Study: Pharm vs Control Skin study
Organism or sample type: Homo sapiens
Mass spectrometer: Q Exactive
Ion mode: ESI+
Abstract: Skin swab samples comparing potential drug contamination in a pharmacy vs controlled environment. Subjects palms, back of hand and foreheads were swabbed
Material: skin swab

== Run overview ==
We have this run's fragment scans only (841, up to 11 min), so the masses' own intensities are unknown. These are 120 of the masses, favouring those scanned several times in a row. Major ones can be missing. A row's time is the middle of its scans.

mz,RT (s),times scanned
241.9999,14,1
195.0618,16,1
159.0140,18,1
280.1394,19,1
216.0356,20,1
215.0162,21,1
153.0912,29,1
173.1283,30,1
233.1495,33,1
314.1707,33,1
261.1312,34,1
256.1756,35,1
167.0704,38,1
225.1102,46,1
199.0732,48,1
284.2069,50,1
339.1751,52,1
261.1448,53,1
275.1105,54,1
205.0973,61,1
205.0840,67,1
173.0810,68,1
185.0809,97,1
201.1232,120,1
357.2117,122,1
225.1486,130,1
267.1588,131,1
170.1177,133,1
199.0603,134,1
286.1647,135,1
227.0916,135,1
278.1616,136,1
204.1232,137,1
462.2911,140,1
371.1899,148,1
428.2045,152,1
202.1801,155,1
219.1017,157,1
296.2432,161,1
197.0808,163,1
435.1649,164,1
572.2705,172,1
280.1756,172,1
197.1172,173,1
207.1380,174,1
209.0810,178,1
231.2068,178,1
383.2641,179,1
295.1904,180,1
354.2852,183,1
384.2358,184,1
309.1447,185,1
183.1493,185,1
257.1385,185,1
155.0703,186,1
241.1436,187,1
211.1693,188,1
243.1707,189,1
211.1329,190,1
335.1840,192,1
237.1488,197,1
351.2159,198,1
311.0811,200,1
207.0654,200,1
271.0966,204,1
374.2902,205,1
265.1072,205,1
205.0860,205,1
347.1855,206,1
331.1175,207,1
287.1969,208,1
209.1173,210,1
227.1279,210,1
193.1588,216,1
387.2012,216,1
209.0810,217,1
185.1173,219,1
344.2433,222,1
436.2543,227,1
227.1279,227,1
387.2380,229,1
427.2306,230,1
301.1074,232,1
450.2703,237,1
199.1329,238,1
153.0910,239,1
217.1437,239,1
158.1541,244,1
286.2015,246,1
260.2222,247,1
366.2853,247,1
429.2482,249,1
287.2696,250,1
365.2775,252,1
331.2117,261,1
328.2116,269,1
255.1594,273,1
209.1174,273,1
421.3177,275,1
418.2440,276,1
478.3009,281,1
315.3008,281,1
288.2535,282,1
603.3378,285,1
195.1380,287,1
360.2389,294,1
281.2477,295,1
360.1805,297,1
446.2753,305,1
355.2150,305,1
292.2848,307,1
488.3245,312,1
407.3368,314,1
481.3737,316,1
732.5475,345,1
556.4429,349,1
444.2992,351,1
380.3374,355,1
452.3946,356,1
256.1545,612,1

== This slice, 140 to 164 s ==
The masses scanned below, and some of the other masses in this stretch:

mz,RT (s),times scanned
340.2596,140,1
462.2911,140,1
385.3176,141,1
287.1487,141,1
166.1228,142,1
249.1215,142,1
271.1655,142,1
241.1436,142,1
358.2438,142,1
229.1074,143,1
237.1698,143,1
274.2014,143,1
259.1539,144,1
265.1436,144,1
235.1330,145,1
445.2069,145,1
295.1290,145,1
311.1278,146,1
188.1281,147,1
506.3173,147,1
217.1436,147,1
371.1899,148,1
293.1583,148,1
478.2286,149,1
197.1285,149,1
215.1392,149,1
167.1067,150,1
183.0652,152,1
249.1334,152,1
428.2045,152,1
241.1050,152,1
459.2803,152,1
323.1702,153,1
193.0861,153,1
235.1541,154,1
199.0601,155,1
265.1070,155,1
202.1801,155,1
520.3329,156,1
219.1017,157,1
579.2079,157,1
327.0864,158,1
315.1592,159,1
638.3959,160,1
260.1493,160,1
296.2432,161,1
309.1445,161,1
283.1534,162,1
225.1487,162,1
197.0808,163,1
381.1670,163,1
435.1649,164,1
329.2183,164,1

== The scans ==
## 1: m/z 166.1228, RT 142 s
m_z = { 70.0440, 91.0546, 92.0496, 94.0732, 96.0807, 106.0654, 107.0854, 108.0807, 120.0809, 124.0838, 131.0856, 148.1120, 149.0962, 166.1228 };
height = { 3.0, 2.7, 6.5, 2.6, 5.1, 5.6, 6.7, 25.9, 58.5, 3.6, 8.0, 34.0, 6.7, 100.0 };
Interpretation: The ion is C10H16NO+. Estimated probability 1.00.

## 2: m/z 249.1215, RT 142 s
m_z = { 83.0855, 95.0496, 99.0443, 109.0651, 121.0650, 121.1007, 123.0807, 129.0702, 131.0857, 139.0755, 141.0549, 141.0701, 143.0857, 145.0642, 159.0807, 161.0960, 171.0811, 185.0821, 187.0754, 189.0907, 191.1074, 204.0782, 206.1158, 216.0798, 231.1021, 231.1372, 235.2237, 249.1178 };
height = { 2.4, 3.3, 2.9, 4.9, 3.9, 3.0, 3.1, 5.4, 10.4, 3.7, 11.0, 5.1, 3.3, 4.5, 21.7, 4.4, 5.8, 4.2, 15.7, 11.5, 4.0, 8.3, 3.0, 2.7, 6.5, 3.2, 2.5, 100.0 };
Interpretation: Precursor loses HNCO to 206.1158. Fragments with one fitting formula: 161.0960 C11H13O+, 141.0549 C7H9O3+, 139.0755 C8H11O2+, 121.0650 C8H9O+, 109.0651 C7H9O+.

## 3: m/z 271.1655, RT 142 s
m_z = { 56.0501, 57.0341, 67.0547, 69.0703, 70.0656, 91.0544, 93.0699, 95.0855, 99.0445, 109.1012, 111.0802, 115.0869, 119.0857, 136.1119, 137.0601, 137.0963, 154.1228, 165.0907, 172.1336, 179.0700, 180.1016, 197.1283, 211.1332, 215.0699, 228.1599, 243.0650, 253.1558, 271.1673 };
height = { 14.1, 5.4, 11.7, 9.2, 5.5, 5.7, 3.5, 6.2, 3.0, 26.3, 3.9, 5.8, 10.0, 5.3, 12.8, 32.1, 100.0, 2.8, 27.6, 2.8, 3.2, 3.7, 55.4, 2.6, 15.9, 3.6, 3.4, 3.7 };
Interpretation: The ion is C13H23N2O4+. This ion alone may not settle the call. Estimated probability 0.92.

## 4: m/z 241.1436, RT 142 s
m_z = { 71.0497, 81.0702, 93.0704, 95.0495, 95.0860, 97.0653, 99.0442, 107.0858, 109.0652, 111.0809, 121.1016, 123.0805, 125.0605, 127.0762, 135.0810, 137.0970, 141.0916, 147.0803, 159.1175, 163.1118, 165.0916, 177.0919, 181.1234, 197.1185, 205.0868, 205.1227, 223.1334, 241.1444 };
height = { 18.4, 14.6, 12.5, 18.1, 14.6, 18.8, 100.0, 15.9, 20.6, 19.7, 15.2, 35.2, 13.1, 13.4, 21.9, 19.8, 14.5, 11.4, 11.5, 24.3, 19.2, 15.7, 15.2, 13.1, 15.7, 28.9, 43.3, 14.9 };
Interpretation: Assigned product ions: 223.1334 C13H19O3+, 205.1227 C13H17O2+, 123.0805 C8H11O+, 99.0442 C5H7O2+. The ion is C13H21O4+. Estimated probability 0.99.

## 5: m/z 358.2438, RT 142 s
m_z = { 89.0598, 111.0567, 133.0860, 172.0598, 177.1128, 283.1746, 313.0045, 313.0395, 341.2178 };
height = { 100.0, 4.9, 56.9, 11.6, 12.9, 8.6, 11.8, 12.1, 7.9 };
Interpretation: Likely formula C15H32O8 ([M+NH4]+, ion C15H36NO8+). Estimated probability 0.96. Class: Organooxygen compounds.

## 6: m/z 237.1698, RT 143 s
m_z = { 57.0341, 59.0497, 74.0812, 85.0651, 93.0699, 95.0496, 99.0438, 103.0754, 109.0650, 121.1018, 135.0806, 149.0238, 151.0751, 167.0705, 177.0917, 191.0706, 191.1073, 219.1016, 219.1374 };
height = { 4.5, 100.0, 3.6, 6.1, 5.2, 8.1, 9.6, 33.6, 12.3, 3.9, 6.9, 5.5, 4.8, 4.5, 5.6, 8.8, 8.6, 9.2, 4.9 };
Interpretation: Likely formula C11H24O5 ([M+H]+, ion C11H25O5+). Estimated probability 0.92. Class: Organooxygen compounds.

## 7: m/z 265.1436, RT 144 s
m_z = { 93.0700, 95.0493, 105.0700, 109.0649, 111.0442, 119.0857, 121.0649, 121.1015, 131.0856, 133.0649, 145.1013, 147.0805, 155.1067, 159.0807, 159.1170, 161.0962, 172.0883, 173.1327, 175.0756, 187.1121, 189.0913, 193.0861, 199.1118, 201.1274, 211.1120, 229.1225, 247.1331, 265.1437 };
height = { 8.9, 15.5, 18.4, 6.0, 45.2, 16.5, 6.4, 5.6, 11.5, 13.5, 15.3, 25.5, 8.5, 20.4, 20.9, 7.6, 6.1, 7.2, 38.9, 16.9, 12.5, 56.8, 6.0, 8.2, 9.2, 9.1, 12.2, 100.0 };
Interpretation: The ion is C15H21O4+. Estimated probability 1.00.

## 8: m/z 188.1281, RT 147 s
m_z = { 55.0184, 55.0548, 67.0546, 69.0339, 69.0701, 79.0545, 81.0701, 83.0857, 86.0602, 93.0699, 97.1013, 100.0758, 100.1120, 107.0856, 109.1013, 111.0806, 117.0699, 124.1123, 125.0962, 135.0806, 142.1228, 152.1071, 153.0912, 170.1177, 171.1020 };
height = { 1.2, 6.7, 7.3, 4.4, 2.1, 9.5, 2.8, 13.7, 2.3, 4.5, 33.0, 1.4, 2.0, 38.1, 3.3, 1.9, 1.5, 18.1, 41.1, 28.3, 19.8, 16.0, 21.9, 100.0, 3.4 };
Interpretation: Fragments: 170.1177 C9H16NO2+, 125.0962 C8H13O+, 107.0856 C8H11+. [M+H]+ of C9H17NO3; best candidate, uncertain: 9-amino-9-oxononanoic acid, NC(=O)CCCCCCCC(=O)O. Estimated probability 0.53. Class: Fatty Acyls.
Structure candidates for C9H17NO3 [M+H]+, most likely first: 9-amino-9-oxononanoic acid, NC(=O)CCCCCCCC(=O)O 53%; 8-amino-7-oxononanoic acid, CC(N)C(=O)CCCCCC(=O)O 7%; 8-amino-2-methyl-8-oxooctanoic acid, CC(CCCCCC(N)=O)C(=O)O 5%; not listed 35%

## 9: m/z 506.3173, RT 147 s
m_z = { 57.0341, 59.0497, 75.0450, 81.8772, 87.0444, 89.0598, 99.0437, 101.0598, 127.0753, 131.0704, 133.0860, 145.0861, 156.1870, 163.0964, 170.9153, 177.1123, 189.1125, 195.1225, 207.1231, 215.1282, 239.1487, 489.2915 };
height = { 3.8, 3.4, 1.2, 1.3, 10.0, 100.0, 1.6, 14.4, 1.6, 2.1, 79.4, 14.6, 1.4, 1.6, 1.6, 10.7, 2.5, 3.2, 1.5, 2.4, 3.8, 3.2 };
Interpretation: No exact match. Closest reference: undecaethylene glycol, OCCOCCOCCOCCOCCOCCOCCOCCOCCOCCOCCO ([M+NH4]+ 520.3328), shifted by -14.0157 (-CH2). So [M+NH4]+ of C21H44O12. Probably one CH2 fewer (demethylated form or lower homolog); the site is not known. The link is tentative.

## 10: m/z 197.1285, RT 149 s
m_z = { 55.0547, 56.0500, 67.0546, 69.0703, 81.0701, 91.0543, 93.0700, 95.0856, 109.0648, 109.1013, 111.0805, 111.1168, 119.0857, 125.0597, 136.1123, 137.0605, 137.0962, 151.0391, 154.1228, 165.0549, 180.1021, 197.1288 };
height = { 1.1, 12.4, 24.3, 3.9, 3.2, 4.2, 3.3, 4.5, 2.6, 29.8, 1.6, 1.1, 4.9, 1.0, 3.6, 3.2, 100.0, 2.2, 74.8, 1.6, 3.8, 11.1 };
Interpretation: Fragment formulas: 154.1228 C9H16NO+, 137.0962 C9H13O+, 109.1013 C8H13+. The ion is C10H17N2O2+. Estimated probability 1.00.

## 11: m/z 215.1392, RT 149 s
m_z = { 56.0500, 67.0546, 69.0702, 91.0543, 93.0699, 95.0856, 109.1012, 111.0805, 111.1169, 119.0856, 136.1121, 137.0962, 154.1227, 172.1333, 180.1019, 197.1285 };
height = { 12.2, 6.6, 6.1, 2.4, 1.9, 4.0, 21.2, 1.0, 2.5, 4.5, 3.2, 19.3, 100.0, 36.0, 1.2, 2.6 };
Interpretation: Fragment formulas: 172.1333 C9H18NO2+, 154.1227 C9H16NO+, 137.0962 C9H13O+, 109.1012 C8H13+. [M+H]+ of C10H18N2O3, probably Dethiobiotin, CC1NC(=O)NC1CCCCCC(=O)O. Estimated probability 0.78.
Structure candidates for C10H18N2O3 [M+H]+, most likely first: Dethiobiotin, CC1NC(=O)NC1CCCCCC(=O)O 78%; not listed 22%

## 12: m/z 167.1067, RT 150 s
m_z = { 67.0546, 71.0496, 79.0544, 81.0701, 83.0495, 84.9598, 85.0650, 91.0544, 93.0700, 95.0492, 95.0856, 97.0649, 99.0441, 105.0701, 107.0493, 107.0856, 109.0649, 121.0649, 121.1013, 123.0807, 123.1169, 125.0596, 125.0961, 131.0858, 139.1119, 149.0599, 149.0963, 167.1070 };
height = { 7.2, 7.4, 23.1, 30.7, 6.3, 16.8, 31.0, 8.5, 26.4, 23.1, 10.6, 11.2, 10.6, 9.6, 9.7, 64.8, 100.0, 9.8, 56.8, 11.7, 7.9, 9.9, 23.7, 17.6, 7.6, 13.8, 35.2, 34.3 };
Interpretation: The ion is C10H15O2+. Estimated probability 1.00.

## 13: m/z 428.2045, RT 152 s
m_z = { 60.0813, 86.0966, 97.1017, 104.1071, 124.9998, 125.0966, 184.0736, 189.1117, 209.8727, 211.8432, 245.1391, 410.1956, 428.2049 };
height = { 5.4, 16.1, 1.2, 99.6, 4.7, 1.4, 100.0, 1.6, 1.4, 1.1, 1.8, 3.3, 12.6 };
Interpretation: Likely the lipid LPC 9:1;O2 (C17H34NO9P, [M+H]+). Estimated probability 0.78.

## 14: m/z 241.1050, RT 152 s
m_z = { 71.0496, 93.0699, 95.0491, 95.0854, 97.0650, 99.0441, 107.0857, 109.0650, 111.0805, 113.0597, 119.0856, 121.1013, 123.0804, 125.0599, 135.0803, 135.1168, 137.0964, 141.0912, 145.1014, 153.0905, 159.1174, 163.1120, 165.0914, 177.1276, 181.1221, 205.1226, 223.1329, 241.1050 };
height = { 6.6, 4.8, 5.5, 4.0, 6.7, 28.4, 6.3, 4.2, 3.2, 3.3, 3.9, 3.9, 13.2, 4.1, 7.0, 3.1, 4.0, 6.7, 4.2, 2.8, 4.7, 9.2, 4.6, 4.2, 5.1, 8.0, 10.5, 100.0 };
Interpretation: Fragments with one fitting formula: 141.0912 C8H13O2+, 135.0803 C9H11O+, 123.0804 C8H11O+, 99.0441 C5H7O2+, 97.0650 C6H9O+.

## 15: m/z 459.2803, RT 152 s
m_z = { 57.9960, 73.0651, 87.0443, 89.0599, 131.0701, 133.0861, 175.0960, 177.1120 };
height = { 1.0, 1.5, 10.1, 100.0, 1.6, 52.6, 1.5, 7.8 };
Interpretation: C20H42O11, seen as [M+H]+; assigned to decaethylene glycol, OCCOCCOCCOCCOCCOCCOCCOCCOCCOCCO. Estimated probability 0.92.
Structure candidates for C20H42O11 [M+H]+, most likely first: decaethylene glycol, OCCOCCOCCOCCOCCOCCOCCOCCOCCOCCO 92%; not listed 8%

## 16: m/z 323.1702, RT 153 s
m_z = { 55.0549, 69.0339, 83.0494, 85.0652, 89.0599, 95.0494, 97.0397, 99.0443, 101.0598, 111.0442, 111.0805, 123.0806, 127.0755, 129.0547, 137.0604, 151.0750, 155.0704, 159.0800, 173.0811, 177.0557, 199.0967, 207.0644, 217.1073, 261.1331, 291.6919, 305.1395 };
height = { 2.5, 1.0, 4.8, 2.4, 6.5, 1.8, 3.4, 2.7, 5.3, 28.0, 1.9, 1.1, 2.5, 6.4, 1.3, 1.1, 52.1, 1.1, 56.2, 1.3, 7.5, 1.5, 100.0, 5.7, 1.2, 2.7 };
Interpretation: Fragment formulas: 217.1073 C10H17O5+, 173.0811 C8H13O4+, 155.0704 C8H11O3+, 129.0547 C6H9O3+, 111.0442 C6H7O2+, 89.0599 C4H9O2+. The ion is C14H27O8+. Estimated probability 0.98. Class: Fatty Acyls.

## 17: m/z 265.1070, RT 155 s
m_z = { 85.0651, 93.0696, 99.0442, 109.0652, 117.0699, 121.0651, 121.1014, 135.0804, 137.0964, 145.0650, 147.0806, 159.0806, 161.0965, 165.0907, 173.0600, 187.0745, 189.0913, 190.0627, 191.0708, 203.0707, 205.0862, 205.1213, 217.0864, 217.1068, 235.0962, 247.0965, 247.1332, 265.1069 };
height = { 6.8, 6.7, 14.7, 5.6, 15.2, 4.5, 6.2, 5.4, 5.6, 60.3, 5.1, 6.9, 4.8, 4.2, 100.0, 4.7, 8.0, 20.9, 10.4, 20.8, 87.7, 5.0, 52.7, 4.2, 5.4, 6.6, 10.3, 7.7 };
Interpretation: The ion is C14H17O5+. Estimated probability 1.00.

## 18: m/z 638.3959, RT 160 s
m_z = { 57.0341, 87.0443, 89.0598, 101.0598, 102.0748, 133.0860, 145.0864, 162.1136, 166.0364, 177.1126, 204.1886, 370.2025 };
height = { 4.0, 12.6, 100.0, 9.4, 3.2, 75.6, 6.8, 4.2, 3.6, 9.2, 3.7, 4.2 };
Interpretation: Assigned ions: 133.0860 C6H13O3+, 89.0598 C4H9O2+. Likely formula C27H56O15 ([M+NH4]+, ion C27H60NO15+). Estimated probability 0.94. Class: Glycerolipids.
Structure candidates for C27H56O15 [M+NH4]+, most likely first: OCCOCCOCCOCCOCCOCCOCCOCCOCCOCCOCCOCOCCOCCO 11%; OCCOCCOCCOCCOCCOCCOCC(O)COCCOCCOCCOCCOCCOCCO (in silico) 10%; not listed 79%

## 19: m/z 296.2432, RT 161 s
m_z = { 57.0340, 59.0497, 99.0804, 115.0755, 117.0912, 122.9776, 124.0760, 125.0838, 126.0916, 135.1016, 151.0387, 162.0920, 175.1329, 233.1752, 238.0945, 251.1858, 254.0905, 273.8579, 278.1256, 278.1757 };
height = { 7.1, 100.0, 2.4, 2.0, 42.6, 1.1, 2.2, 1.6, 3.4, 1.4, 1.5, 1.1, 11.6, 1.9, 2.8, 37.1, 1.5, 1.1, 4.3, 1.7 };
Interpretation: Likely formula C14H30O5 ([M+NH4]+, ion C14H34NO5+). Estimated probability 0.70.
Structure candidates for C14H30O5 [M+NH4]+, most likely first: CCOCC(C)OCC(C)OCC(C)OCC(C)O 27%; 2-[2-[2-(2-ethoxypropoxy)propoxy]propoxy]propan-1-ol, CCOC(C)COC(C)COC(C)COC(C)CO 8%; CCOCCCOCCCOCCCOCCCO (in silico) 3%; not listed 62%

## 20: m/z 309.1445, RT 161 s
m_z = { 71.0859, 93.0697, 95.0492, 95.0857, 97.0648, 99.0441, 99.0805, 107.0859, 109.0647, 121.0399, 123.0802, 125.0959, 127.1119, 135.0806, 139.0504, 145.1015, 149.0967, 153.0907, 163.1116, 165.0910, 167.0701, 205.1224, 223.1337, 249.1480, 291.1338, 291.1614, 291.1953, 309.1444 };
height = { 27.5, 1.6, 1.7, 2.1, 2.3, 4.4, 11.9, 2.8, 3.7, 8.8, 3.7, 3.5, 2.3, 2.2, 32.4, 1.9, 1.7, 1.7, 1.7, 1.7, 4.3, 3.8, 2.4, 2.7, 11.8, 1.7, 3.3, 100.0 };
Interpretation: Peaks explained: 291.1338 C15H19N2O4+, 139.0504 C6H7N2O2+, 99.0805 C6H11O+, 71.0859 C5H11+. Likely formula C15H20N2O5 ([M+H]+, ion C15H21N2O5+). Estimated probability 0.93.

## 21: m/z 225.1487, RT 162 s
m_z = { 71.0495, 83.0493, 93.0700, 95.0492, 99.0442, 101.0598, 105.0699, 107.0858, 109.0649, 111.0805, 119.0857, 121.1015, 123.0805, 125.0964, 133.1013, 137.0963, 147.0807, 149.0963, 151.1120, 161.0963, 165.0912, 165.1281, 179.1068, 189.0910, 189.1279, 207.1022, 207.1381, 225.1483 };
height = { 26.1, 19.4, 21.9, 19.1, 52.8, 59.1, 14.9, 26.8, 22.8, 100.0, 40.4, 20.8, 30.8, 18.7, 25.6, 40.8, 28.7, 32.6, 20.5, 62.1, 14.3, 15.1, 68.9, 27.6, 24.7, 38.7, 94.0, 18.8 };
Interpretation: Fragments: 207.1381 C13H19O2+, 179.1068 C11H15O2+, 161.0963 C11H13O+, 111.0805 C7H11O+, 101.0598 C5H9O2+, 99.0442 C5H7O2+. The ion is C13H21O3+. Estimated probability 1.00.

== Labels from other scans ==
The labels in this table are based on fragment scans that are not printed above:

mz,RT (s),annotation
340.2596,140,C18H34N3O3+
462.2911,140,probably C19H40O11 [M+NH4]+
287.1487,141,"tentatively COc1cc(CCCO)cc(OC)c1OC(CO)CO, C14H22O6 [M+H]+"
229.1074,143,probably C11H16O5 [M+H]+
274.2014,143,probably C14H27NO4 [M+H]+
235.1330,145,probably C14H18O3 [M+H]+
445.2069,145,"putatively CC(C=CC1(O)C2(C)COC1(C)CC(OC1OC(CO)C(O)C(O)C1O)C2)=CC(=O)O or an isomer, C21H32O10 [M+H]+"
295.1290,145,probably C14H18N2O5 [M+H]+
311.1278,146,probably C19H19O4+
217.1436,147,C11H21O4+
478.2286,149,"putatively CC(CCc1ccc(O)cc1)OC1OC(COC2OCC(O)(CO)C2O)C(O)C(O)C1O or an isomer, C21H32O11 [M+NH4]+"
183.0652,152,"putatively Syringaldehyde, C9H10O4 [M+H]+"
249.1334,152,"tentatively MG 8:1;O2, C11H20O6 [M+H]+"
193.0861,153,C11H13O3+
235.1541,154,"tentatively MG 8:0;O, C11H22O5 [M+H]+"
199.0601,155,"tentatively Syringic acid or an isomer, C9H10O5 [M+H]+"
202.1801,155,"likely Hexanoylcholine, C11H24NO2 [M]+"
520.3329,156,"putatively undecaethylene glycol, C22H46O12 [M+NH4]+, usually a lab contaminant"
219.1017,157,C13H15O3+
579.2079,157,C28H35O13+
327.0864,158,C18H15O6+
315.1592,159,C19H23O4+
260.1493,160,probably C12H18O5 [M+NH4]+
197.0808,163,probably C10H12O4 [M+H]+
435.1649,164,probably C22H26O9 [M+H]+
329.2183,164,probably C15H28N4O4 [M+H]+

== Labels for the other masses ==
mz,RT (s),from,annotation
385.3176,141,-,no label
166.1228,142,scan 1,C10H16NO+
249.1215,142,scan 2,no label
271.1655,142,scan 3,probably C13H23N2O4+
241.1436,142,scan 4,C13H21O4+
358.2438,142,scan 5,probably C15H32O8 [M+NH4]+
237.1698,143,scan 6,probably C11H24O5 [M+H]+
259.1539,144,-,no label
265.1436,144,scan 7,C15H21O4+
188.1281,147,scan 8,"tentatively 9-amino-9-oxononanoic acid, C9H17NO3 [M+H]+"
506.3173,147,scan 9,probably C21H44O12 [M+NH4]+
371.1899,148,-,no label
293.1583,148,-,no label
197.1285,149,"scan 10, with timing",probably [M+H-H2O]+ of the molecule that gives 215.1392 (likely Dethiobiotin)
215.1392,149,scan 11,"likely Dethiobiotin, C10H18N2O3 [M+H]+"
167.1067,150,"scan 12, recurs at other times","C10H15O2+ (perhaps background, or a peak's tail)"
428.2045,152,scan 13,"likely LPC 9:1;O2, C17H34NO9P [M+H]+"
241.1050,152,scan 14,no label
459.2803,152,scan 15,"decaethylene glycol, C20H42O11 [M+H]+, usually a lab contaminant"
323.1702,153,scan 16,C14H27O8+
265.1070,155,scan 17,C14H17O5+
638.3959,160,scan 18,probably C27H56O15 [M+NH4]+
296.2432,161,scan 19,probably C14H30O5 [M+NH4]+
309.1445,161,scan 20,probably C15H20N2O5 [M+H]+
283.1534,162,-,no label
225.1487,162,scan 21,C13H21O3+
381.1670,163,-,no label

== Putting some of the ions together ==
- At 149 s, 2 masses probably come from one molecule, likely Dethiobiotin (C10H18N2O3): 215.1392 [M+H]+ and 197.1285 [M+H-H2O]+.